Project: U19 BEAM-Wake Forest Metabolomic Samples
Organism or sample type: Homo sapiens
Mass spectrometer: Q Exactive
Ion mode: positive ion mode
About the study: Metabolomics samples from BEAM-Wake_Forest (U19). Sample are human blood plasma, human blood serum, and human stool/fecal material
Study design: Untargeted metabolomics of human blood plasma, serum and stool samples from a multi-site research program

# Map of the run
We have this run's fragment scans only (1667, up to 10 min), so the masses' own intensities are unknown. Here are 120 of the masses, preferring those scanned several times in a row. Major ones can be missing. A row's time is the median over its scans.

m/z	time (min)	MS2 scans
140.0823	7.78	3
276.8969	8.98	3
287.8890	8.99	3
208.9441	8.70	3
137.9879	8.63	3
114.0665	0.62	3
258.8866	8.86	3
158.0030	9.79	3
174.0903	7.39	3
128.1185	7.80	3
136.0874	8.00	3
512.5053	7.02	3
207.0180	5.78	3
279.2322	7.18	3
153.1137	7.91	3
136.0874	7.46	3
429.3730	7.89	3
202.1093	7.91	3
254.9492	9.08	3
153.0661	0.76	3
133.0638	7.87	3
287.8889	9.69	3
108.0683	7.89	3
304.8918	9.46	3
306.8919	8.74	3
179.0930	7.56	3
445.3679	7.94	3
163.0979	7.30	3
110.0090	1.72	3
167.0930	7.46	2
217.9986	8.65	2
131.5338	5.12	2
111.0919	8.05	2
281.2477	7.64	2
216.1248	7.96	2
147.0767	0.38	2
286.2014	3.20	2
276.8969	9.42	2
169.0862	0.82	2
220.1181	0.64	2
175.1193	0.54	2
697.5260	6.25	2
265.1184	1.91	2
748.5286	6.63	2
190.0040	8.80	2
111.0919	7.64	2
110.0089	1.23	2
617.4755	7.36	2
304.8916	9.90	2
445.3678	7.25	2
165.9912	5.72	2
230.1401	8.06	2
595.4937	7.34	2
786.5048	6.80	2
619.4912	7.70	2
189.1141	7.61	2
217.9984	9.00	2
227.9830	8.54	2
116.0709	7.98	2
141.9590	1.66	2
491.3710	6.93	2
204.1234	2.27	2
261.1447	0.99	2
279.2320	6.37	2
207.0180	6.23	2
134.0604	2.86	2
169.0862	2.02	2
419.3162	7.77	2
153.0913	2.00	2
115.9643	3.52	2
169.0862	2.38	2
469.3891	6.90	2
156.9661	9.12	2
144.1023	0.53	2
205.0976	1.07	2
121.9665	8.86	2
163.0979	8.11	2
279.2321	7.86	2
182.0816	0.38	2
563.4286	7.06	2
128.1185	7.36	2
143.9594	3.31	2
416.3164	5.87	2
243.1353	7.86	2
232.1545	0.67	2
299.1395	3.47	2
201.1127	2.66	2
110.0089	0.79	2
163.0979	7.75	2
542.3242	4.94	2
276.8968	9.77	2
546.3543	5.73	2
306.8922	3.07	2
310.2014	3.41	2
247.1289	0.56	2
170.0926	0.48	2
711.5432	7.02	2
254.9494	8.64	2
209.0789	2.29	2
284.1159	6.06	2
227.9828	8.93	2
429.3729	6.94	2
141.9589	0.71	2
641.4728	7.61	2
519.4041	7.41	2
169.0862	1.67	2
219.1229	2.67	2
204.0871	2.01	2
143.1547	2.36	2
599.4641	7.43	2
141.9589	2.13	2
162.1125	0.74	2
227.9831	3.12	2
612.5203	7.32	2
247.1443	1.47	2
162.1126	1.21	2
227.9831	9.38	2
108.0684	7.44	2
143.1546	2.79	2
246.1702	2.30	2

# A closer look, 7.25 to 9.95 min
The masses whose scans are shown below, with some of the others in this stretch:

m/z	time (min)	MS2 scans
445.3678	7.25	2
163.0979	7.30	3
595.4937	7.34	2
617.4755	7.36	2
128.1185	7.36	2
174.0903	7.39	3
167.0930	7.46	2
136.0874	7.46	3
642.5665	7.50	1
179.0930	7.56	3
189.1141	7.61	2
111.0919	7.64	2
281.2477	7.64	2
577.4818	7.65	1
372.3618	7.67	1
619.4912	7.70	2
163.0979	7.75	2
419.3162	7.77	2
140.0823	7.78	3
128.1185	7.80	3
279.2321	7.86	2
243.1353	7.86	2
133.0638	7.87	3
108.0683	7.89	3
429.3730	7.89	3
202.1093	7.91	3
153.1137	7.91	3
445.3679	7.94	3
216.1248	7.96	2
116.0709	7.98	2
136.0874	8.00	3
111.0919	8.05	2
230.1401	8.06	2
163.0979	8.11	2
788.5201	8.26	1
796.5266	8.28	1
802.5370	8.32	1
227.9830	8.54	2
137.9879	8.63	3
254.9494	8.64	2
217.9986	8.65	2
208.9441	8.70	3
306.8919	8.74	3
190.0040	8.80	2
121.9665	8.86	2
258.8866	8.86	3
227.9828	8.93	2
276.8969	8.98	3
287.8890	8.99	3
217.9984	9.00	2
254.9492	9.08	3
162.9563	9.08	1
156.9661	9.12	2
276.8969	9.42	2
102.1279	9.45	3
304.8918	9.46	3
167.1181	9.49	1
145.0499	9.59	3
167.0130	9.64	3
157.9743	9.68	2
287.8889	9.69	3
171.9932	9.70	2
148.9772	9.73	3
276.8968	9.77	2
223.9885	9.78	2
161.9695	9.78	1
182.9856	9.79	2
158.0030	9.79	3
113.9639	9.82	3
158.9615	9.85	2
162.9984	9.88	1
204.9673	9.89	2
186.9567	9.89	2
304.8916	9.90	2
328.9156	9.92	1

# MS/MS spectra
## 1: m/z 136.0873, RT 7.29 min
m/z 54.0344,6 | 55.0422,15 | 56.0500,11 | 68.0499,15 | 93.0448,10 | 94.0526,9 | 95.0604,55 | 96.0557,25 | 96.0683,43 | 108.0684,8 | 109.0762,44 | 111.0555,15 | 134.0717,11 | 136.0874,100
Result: The ion is C7H10N3+.
Assigned peaks: 54.0344 C3H4N+ (loss of C4H6N2); 56.0500 C3H6N+ (loss of C4H4N2); 68.0499 C4H6N+ (loss of C3H4N2); 93.0448 C5H5N2+ (loss of C2H5N); 94.0526 C5H6N2+•; 95.0604 C5H7N2+ (loss of C2H3N); 96.0557 C4H6N3+ (loss of C3H4); 108.0684 C6H8N2+•; 109.0762 C6H9N2+ (loss of HCN); 136.0874 C7H10N3+ (precursor)

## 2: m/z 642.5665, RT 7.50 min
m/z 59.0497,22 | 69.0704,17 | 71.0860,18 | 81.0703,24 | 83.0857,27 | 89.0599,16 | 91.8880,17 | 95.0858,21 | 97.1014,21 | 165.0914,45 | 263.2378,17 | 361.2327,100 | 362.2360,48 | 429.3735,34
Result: Low-mass fragments fit 165.0914 C10H13O2+, 97.1014 C7H13+, 95.0858 C7H11+, 89.0599 C4H9O2+, 83.0857 C6H11+, 81.0703 C6H9+, 71.0860 C5H11+, 69.0704 C5H9+. No confident formula. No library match.

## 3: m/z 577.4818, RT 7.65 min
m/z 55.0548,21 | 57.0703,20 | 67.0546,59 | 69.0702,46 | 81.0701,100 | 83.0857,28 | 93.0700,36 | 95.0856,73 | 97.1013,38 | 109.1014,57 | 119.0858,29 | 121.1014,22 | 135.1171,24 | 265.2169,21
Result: Tentative composition C36H65O5+. Another ion of the same compound would help confirm this.
Assigned peaks: 55.0548 C4H7+; 57.0703 C4H9+; 67.0546 C5H7+; 69.0702 C5H9+; 81.0701 C6H9+; 83.0857 C6H11+; 93.0700 C7H9+; 95.0856 C7H11+; 97.1013 C7H13+; 109.1014 C8H13+; 119.0858 C9H11+; 121.1014 C9H13+; 135.1171 C10H15+; 265.2169 C17H29O2+

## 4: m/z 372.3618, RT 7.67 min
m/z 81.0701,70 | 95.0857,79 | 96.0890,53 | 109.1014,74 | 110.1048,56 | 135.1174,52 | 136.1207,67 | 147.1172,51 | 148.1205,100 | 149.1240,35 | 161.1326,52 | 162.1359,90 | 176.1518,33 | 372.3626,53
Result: Low-mass fragments fit 161.1326 C12H17+, 147.1172 C11H15+, 135.1174 C10H15+, 109.1014 C8H13+, 95.0857 C7H11+, 81.0701 C6H9+. No confident formula. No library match.

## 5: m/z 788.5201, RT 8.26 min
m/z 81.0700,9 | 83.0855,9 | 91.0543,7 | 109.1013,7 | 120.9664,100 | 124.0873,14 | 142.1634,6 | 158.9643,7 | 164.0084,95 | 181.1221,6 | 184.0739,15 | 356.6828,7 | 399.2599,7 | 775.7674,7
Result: The ion is C43H76NNaO8P+.

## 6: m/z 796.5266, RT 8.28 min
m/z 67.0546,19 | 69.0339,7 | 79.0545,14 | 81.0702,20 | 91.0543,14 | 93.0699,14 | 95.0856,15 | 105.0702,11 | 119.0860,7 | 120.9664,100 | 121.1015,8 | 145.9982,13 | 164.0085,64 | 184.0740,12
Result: Tentative composition C45H76NNaO7P+. Another ion of the same compound would help confirm this.
Assigned peaks: 67.0546 C5H7+; 69.0339 C4H5O+; 79.0545 C6H7+; 81.0702 C6H9+; 91.0543 C7H7+; 93.0699 C7H9+; 95.0856 C7H11+; 105.0702 C8H9+; 119.0860 C9H11+; 121.1015 C9H13+; 145.9982 C2H6NNaO3P+; 164.0085 C2H8NNaO4P+

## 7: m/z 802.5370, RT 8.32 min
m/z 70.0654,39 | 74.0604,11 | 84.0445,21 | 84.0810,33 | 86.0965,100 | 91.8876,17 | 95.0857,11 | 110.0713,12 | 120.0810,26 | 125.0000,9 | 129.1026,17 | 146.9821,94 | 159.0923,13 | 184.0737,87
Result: Ion C44H78NNaO8P+, likely [M+Na]+ of C44H78NO8P; structure open. Likely class: Glycerophospholipids. This scan alone may not settle the call.
Assigned peaks: 70.0654 C4H8N+; 74.0604 C3H8NO+; 84.0445 C4H6NO+; 84.0810 C5H10N+; 86.0965 C5H12N+; 95.0857 C7H11+; 120.0810 C8H10N+; 146.9821 C2H5NaO4P+

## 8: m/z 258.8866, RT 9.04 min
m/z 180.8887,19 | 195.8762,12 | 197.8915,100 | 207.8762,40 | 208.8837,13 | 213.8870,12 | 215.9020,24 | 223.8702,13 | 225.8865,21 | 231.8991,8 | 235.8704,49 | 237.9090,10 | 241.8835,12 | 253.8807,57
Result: Reads as inorganic or metal-containing ion.

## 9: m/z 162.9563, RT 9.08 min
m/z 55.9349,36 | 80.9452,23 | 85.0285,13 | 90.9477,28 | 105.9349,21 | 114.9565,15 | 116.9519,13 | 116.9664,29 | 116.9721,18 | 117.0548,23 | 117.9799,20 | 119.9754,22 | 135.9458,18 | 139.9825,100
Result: Reads as inorganic or metal-containing ion.

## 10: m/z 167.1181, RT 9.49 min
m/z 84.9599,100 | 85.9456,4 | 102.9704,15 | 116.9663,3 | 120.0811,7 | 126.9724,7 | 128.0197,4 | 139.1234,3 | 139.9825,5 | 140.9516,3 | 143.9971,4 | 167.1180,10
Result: Tentative composition C9H15N2O+. The call may need more than this one scan. Some main peaks are unassigned, so the spectrum may be mixed.

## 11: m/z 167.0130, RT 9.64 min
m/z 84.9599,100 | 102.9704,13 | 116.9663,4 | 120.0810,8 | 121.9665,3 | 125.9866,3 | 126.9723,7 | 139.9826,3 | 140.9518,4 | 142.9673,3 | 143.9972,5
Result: Reads as inorganic or metal-containing ion.

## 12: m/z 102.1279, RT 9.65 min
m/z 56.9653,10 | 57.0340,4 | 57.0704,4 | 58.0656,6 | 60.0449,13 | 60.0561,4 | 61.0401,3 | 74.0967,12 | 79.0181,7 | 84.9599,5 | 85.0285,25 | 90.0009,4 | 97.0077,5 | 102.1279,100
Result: Ion C6H16N+, likely [M+H]+ of C6H15N; structure open.

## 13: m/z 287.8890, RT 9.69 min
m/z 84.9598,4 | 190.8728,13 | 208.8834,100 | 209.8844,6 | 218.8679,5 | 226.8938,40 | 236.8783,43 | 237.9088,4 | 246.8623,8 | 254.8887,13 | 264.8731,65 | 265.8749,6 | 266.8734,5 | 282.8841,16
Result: Reads as inorganic or metal-containing ion.

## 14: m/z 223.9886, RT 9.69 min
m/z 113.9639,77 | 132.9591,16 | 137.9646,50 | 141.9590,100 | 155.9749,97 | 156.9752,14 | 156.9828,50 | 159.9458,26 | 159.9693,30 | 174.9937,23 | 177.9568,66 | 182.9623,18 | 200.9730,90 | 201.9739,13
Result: Reads as inorganic or metal-containing ion.

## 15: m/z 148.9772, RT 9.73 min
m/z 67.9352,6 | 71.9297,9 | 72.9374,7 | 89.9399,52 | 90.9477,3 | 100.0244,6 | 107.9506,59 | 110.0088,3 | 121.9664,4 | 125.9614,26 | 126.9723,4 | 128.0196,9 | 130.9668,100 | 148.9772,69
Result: Reads as inorganic or metal-containing ion.

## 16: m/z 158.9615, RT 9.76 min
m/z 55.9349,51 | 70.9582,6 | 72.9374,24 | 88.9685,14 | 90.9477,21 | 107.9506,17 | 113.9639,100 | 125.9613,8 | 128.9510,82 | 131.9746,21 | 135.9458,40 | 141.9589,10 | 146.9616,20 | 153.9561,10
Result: Reads as salt cluster ion.

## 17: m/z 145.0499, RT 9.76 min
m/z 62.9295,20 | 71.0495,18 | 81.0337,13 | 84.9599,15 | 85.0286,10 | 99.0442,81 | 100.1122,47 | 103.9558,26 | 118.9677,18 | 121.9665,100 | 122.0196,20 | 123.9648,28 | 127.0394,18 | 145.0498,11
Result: The ion is C6H9O4+. Some main peaks are unassigned, so the spectrum may be mixed.

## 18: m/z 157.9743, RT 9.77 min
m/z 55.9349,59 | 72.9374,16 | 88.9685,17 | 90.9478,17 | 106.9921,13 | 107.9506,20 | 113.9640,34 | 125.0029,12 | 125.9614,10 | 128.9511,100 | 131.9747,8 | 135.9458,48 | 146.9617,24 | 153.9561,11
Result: Reads as inorganic or metal-containing ion.

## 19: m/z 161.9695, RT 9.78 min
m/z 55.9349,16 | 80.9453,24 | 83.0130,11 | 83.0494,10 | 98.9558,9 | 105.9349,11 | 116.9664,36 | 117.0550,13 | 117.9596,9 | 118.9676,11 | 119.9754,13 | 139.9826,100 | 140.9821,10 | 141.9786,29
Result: Reads as inorganic or metal-containing ion.

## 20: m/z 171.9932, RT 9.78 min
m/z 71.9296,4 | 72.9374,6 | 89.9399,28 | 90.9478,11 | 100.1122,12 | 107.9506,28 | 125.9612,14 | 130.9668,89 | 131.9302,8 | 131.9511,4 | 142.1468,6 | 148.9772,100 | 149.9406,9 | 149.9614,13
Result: Reads as inorganic or metal-containing ion.

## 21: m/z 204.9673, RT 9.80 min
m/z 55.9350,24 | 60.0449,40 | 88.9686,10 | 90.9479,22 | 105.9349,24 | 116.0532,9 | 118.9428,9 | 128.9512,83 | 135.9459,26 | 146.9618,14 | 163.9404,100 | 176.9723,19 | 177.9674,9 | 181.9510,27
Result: Reads as inorganic or metal-containing ion.

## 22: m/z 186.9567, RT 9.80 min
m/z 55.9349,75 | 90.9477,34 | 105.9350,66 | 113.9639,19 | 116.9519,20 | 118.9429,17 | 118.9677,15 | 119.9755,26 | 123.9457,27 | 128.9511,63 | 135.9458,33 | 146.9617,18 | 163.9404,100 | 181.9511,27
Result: Reads as inorganic or metal-containing ion.

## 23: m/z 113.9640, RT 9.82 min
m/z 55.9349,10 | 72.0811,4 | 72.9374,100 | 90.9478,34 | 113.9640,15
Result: Likely iron adduct ion: FeC2H4NO+.

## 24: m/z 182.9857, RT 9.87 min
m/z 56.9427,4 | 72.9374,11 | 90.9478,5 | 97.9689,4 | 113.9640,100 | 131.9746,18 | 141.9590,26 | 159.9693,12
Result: Reads as inorganic or metal-containing ion.

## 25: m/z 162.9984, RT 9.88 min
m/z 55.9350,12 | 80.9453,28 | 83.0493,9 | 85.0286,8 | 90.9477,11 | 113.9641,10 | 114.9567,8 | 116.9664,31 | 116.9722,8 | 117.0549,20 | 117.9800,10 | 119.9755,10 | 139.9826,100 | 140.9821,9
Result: Reads as inorganic or metal-containing ion.

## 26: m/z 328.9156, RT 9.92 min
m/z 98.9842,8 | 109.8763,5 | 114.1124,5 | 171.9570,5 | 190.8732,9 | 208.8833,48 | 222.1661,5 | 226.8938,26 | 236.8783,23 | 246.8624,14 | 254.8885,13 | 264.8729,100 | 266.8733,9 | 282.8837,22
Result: Reads as inorganic or metal-containing ion.

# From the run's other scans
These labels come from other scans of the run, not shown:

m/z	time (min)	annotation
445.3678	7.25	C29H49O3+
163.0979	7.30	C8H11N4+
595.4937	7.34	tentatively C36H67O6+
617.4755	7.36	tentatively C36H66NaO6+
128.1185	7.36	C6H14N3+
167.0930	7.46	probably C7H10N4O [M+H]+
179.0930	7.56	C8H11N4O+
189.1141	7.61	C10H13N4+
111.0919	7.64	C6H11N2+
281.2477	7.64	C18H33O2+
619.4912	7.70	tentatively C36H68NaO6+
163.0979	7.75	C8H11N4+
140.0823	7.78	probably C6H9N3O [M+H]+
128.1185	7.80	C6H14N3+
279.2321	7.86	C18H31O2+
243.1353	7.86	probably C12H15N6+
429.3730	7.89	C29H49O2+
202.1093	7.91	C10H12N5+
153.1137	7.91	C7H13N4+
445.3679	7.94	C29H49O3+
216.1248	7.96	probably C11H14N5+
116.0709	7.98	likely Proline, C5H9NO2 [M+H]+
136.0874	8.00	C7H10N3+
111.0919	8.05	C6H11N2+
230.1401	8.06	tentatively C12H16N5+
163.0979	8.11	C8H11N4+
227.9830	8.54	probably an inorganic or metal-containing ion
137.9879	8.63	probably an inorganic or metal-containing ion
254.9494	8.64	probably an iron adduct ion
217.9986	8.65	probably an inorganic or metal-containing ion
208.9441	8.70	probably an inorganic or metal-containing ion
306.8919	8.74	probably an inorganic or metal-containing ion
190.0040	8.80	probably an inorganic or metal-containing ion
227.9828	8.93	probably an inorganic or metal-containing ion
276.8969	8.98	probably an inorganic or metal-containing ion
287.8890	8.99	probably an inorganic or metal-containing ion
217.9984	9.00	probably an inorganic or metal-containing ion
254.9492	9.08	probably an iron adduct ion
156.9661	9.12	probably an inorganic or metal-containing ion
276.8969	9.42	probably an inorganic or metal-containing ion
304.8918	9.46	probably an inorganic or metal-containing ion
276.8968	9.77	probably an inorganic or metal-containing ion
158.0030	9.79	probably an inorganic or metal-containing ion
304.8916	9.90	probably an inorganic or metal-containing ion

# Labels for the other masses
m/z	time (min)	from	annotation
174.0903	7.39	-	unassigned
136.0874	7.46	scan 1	C7H10N3+
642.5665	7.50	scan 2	unassigned
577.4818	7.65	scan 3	tentatively C36H65O5+
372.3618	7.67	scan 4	unassigned
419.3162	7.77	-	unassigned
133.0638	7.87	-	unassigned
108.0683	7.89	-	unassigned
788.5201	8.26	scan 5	probably C43H76NNaO8P+
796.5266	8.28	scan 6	tentatively C45H76NNaO7P+
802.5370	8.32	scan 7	probably C44H78NO8P [M+Na]+
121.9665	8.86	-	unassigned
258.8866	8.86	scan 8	probably an inorganic or metal-containing ion
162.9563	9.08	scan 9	probably an inorganic or metal-containing ion
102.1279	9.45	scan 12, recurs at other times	probably C6H15N [M+H]+ (perhaps background, or a peak's tail)
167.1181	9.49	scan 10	tentatively C9H15N2O+ (the spectrum may be mixed)
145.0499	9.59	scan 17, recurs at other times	probably C6H9O4+ (the spectrum may be mixed) (perhaps background, or a peak's tail)
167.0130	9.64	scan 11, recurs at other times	probably an inorganic or metal-containing ion (perhaps background, or a peak's tail)
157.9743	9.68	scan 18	probably an inorganic or metal-containing ion
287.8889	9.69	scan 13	probably an inorganic or metal-containing ion
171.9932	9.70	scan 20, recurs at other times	probably an inorganic or metal-containing ion (perhaps background, or a peak's tail)
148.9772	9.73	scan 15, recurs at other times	probably an inorganic or metal-containing ion (perhaps background, or a peak's tail)
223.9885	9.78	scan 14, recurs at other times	probably an inorganic or metal-containing ion (perhaps background, or a peak's tail)
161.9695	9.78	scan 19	probably an inorganic or metal-containing ion
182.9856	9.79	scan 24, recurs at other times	probably an inorganic or metal-containing ion (perhaps background, or a peak's tail)
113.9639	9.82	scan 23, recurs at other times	probably an iron adduct ion (perhaps background, or a peak's tail)
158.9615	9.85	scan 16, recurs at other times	probably a salt cluster ion (perhaps background, or a peak's tail)
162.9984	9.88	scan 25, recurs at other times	probably an inorganic or metal-containing ion (perhaps background, or a peak's tail)
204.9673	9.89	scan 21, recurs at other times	probably an inorganic or metal-containing ion (perhaps background, or a peak's tail)
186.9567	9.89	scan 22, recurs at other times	probably an inorganic or metal-containing ion (perhaps background, or a peak's tail)
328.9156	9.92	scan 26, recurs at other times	probably an inorganic or metal-containing ion (perhaps background, or a peak's tail)